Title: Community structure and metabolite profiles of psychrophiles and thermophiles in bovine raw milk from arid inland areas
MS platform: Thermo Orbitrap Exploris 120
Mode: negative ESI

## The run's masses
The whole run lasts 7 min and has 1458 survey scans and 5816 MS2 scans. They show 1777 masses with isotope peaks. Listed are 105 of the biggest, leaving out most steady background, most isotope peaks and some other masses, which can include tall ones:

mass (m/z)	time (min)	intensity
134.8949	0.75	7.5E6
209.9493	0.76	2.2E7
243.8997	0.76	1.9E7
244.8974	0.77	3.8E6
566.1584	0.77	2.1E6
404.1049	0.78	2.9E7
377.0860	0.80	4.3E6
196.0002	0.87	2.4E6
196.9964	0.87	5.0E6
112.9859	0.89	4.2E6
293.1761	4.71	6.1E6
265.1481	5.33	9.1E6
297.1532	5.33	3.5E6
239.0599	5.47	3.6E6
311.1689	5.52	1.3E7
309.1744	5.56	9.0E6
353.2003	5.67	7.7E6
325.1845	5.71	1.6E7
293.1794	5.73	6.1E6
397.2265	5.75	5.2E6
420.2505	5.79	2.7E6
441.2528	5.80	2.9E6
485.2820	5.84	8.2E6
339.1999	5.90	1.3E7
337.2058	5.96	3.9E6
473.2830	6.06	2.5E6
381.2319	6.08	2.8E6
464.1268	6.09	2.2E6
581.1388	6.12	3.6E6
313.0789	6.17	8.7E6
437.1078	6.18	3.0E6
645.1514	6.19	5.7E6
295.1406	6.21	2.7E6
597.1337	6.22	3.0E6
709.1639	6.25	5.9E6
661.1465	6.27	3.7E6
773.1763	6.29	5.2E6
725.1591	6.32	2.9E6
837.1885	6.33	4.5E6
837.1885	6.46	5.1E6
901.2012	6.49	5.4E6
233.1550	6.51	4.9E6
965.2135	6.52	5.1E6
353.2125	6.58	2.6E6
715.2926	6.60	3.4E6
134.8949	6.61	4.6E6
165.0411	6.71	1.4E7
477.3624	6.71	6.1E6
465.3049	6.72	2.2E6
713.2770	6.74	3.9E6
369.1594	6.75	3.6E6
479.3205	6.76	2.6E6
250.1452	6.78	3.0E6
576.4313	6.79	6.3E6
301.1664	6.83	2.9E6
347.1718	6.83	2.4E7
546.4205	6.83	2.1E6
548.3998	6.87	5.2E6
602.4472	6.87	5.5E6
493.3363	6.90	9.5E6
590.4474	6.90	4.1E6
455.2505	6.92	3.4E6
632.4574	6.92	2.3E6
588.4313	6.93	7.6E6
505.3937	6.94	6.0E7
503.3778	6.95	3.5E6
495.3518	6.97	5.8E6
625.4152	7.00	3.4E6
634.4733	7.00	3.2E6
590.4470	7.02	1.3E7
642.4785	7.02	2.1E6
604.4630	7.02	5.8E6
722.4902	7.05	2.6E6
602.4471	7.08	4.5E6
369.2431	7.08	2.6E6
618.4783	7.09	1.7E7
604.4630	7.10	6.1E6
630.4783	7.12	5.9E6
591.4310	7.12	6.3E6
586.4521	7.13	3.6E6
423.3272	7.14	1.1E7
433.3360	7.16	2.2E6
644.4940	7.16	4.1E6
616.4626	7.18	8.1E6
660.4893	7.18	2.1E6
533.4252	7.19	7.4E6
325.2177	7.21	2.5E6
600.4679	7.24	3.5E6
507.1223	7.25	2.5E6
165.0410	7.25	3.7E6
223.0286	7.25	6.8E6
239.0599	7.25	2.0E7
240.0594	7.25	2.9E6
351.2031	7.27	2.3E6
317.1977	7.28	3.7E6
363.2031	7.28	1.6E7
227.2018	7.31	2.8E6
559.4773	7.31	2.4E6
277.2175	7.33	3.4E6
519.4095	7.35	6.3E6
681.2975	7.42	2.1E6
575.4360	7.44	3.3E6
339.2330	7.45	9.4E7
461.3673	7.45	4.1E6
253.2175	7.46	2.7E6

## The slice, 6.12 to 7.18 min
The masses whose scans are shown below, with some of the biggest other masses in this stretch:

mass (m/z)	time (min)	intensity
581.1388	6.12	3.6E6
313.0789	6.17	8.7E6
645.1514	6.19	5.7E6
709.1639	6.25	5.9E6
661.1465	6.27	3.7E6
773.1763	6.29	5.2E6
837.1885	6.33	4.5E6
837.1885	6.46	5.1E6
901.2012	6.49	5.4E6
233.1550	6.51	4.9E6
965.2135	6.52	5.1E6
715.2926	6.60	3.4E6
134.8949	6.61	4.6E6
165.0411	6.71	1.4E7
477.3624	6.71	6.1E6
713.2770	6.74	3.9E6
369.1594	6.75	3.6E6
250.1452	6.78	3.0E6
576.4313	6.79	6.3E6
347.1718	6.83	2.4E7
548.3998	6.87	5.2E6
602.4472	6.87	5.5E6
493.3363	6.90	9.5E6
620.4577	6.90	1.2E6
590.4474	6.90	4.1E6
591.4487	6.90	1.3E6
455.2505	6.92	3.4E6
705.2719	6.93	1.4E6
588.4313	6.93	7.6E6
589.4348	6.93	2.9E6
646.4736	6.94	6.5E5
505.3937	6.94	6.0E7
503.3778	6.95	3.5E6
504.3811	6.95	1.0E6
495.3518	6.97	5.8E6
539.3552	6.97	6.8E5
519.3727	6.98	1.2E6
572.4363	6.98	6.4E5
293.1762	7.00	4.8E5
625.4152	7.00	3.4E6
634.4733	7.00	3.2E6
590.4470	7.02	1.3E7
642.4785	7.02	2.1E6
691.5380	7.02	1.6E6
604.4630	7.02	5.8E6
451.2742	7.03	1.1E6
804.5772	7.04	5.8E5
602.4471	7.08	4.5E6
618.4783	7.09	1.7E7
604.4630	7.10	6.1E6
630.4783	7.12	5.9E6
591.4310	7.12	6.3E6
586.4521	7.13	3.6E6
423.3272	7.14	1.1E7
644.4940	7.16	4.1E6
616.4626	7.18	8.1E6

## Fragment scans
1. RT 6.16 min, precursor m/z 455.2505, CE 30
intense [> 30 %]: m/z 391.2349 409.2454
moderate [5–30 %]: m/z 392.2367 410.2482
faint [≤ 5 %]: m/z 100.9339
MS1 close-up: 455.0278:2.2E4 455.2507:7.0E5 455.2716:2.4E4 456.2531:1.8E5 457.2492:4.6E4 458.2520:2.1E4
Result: Neutral losses: CH2O2 to 409.2454, CH2O2 + H2O to 391.2349. No formula scored well. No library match.

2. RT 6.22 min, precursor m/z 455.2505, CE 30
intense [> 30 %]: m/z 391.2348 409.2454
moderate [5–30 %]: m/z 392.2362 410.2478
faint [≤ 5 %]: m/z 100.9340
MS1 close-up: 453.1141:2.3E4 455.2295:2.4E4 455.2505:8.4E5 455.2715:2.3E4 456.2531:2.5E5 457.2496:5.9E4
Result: Neutral losses: CH2O2 to 409.2454, CH2O2 + H2O to 391.2348. No formula scored well. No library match.

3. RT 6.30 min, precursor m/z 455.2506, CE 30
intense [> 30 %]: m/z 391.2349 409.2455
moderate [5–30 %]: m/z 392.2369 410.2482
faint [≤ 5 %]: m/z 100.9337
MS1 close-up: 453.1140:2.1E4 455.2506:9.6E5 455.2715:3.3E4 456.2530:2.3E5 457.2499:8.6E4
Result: Neutral losses: CH2O2 to 409.2455, CH2O2 + H2O to 391.2349. No formula scored well. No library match.

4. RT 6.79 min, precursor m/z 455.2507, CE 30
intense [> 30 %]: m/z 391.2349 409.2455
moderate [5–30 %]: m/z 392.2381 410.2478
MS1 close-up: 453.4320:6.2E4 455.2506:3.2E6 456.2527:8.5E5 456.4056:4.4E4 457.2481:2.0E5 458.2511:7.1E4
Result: Neutral losses: CH2O2 to 409.2455, CH2O2 + H2O to 391.2349. No formula scored well. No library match.

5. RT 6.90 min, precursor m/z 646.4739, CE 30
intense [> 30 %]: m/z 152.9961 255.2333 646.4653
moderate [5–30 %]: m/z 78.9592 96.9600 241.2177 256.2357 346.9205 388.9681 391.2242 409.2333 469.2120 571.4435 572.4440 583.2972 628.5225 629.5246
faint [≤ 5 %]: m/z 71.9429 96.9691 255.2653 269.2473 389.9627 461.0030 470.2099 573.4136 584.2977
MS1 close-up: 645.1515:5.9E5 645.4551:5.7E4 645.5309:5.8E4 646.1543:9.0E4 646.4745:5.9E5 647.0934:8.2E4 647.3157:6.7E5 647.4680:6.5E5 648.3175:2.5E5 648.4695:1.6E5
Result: Formula candidates: C35H70NO5P2- 0.12. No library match.

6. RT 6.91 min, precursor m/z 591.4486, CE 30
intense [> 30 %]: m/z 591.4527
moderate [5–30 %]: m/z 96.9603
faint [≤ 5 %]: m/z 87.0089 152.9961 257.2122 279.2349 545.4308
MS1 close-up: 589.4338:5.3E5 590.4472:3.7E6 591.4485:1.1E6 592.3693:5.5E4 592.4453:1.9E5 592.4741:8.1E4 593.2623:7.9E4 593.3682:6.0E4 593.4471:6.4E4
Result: Tentative composition C32H64NO6S-. The selected precursor is its M+1 isotope peak.

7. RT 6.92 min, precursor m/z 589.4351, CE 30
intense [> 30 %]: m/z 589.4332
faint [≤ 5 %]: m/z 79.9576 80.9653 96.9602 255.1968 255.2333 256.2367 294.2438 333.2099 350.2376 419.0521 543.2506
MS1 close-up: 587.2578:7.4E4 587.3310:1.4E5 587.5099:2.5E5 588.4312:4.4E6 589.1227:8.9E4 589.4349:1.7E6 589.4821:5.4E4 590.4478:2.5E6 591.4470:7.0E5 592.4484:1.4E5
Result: C32H62NO6S-; most likely C32H63NO6S as [M-H]-. No structure assigned. Likely class: Fatty Acyls. The selected precursor is its M+1 isotope peak.

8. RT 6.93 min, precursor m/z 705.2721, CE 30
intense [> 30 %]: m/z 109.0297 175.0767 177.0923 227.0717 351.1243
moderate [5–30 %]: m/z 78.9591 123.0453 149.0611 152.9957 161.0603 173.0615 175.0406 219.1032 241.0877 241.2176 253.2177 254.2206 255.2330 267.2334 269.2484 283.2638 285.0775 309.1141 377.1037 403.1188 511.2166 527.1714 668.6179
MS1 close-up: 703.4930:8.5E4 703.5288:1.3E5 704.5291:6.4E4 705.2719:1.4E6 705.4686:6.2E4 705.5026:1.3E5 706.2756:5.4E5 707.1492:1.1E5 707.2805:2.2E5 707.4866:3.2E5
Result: Formula candidates: C42H41O10- 0.73. The first would be C42H42O10 as [M-H]-. If C42H41O10-: peaks explained: 527.1714 C31H27O8-, 403.1188 C24H19O6-, 377.1037 C22H17O6-, 351.1243 C21H19O5-, 309.1141 C19H17O4-, 285.0775 C16H13O5-, 241.0877 C15H13O3-, 227.0717 C14H11O3-, 219.1032 C13H15O3-, 177.0923 C11H13O2-, 175.0767 C11H11O2-, 175.0406 C10H7O3-, 173.0615 C11H9O2-, 161.0603 C10H9O2-, 149.0611 C9H9O2-, 123.0453 C7H7O2-, 109.0297 C6H5O2-. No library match.

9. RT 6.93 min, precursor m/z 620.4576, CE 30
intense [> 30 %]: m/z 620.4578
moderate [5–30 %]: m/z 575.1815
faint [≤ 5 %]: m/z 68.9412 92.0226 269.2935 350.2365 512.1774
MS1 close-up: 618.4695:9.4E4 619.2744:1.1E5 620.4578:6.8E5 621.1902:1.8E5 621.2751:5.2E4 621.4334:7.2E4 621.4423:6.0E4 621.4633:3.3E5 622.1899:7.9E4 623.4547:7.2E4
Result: Tentative composition C33H66NO7S-. Another ion of the same compound would help confirm this.

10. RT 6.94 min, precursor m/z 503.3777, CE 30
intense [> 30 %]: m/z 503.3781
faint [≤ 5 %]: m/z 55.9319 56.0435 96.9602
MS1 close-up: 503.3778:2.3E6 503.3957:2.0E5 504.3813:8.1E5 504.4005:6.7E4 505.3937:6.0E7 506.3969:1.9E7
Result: Tentative composition C31H51O5-. This scan alone may not settle the call.

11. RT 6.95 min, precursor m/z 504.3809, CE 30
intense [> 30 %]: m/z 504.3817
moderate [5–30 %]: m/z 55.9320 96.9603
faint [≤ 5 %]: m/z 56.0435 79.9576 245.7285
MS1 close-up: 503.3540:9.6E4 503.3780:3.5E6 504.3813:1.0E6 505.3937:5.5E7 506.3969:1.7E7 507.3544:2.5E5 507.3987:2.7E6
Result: Tentative composition C31H51O5-. The selected precursor is its M+1 isotope peak.

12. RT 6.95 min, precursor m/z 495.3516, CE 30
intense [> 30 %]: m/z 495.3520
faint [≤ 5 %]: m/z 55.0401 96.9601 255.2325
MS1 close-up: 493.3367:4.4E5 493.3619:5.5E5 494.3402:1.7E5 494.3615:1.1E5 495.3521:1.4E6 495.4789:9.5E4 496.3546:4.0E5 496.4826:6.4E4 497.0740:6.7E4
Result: Tentative composition C29H51O4S-.
Peak formulas, by exact mass: 495.3520 precursor; 255.2325 C16H31O2-; 96.9601 HO4S-
Ranked candidates for C29H52O4S [M-H]-: CCC(CCC(C)C1CCC2C3CCC4CC(OS(=O)(=O)O)CCC4(C)C3CCC12C)C(C)C: 8%; CCC(CCC(C)C1CCC2C3CCC4CCCC(OS(=O)(=O)O)C4(C)C3CCC12C)C(C)C: 7%; something else: 85%

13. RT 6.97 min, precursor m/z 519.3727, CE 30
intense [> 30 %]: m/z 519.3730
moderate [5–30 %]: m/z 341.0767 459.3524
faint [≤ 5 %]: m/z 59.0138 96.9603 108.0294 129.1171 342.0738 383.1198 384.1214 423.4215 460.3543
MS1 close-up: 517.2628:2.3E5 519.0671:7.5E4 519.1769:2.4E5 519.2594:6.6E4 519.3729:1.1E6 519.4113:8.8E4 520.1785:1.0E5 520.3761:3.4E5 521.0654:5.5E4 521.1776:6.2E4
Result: Neutral losses: C2H4O2 to 459.3524. No formula scored well. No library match.

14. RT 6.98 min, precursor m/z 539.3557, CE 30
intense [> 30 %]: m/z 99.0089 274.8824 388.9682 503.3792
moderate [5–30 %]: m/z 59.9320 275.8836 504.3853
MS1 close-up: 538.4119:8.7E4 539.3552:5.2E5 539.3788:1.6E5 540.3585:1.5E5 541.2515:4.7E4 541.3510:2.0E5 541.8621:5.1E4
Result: Neutral losses: HCl to 503.3792. No formula scored well. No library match.

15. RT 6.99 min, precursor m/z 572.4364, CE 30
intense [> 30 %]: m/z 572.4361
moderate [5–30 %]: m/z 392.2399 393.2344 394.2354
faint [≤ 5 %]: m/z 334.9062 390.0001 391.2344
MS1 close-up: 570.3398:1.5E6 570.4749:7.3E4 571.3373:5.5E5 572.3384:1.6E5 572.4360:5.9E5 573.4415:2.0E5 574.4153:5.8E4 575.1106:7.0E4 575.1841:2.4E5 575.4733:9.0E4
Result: Tentative composition C32H62NO5S-. This scan alone may not settle the call.

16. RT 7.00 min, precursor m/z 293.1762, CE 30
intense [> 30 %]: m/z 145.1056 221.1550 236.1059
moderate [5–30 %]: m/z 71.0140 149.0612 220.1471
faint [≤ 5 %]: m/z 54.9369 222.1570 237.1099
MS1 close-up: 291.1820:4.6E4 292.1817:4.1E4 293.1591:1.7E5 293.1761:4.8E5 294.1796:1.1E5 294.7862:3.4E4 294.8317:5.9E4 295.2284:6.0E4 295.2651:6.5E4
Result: Tentatively CC(C)(C)C1=CC(O)(CCC(=O)O)C=C(C(C)(C)C)C1=O or a related isomer (C17H26O4, [M-H]-).
Peak formulas, by exact mass: 236.1059 C13H16O4-•; 221.1550 C14H21O2-; 220.1471 C14H20O2-•; 149.0612 C9H9O2-; 71.0140 C3H3O2-
Ranked candidates for C17H26O4 [M-H]-: CC(C)(C)C1=CC(O)(CCC(=O)O)C=C(C(C)(C)C)C1=O: 39%; 2-(3,5-ditert-butyl-4-hydroxyphenoxy)propanoic acid, CC(Oc1cc(C(C)(C)C)c(O)c(C(C)(C)C)c1)C(=O)O: 10%; something else: 51%

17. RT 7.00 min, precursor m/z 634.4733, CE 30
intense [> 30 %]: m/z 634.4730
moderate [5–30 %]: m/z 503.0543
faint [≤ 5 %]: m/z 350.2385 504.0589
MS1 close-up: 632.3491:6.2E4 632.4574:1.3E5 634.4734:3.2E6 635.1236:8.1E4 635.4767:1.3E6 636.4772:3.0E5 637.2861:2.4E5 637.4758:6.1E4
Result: Tentative composition C34H68NO7S-. Another ion of the same compound would help confirm this.

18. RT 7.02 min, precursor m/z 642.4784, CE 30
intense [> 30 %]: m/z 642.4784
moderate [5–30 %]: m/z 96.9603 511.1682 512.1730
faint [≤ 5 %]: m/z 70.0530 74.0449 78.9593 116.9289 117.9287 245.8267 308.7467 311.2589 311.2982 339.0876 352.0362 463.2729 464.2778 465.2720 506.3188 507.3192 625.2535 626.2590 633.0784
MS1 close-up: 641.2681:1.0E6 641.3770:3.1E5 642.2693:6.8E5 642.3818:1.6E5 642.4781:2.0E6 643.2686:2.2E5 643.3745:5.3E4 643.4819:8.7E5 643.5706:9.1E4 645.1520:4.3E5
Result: Tentative composition C36H68NO6S-.

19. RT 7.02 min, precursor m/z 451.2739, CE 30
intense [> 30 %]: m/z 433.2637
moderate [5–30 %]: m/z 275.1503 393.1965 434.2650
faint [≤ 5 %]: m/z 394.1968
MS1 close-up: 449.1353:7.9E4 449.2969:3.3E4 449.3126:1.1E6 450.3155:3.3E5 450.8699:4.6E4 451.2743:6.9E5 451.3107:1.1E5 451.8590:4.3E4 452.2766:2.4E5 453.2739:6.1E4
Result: Neutral losses: H2O to 433.2637. Formula candidates: C22H43O7S- 0.14. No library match.

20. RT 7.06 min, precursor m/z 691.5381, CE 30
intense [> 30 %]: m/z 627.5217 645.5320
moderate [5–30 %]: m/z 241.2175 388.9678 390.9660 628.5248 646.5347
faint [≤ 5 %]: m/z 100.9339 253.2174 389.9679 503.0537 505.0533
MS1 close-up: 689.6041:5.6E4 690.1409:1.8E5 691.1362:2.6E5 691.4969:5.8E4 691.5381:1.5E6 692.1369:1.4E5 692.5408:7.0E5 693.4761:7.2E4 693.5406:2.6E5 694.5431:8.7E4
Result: Likely inorganic or metal-containing ion.

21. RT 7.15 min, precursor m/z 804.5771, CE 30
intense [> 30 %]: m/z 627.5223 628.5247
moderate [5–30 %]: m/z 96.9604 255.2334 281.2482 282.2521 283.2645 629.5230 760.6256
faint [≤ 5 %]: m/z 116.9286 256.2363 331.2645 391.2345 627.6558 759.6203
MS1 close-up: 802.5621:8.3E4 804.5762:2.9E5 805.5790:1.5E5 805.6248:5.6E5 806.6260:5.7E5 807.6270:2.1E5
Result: Tentative composition C43H83NO10P-.
Peak formulas, by exact mass: 627.5223 C37H71O7-; 283.2645 C18H35O2-; 281.2482 C18H33O2-; 255.2334 C16H31O2-

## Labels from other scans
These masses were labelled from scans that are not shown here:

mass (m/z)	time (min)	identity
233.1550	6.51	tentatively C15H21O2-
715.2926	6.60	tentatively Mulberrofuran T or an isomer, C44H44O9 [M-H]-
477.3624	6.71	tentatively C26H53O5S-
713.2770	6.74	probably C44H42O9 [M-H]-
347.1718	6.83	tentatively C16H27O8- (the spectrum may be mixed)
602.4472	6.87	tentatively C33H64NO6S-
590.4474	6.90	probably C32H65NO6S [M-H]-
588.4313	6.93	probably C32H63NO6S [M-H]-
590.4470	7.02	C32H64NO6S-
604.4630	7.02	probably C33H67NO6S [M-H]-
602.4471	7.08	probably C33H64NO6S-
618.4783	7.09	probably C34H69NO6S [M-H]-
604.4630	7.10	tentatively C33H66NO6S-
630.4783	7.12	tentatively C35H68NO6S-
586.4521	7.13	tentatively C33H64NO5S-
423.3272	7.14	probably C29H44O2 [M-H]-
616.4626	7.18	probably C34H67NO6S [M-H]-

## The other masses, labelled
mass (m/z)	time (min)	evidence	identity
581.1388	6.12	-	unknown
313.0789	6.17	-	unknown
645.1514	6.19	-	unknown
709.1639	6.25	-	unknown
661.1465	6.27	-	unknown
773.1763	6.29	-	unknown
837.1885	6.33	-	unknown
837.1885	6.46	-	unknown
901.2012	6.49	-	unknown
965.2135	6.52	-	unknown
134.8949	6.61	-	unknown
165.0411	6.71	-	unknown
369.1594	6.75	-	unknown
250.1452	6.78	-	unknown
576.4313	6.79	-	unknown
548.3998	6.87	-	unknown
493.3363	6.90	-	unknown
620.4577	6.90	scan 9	tentatively C33H66NO7S-
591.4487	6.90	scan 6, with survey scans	probably an isotope peak of 590.4474
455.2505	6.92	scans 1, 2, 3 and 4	unknown
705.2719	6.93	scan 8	unknown
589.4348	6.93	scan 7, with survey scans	probably an isotope peak of 588.4313
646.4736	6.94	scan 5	unknown
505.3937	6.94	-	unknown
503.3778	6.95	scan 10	tentatively C31H51O5-
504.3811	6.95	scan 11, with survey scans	probably an isotope peak of 503.3778
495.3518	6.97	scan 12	tentatively C29H51O4S-
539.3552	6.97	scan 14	unknown
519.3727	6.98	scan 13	unknown
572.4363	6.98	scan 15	tentatively C32H62NO5S-
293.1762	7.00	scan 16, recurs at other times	tentatively CC(C)(C)C1=CC(O)(CCC(=O)O)C=C(C(C)(C)C)C1=O or an isomer, C17H26O4 [M-H]-, usually a lab contaminant (perhaps background, or a peak's tail)
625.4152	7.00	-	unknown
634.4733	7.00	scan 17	tentatively C34H68NO7S-
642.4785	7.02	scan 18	tentatively C36H68NO6S-
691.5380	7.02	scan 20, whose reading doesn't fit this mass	unknown
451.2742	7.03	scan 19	unknown
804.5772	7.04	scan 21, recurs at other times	tentatively C43H83NO10P- (perhaps background, or a peak's tail)
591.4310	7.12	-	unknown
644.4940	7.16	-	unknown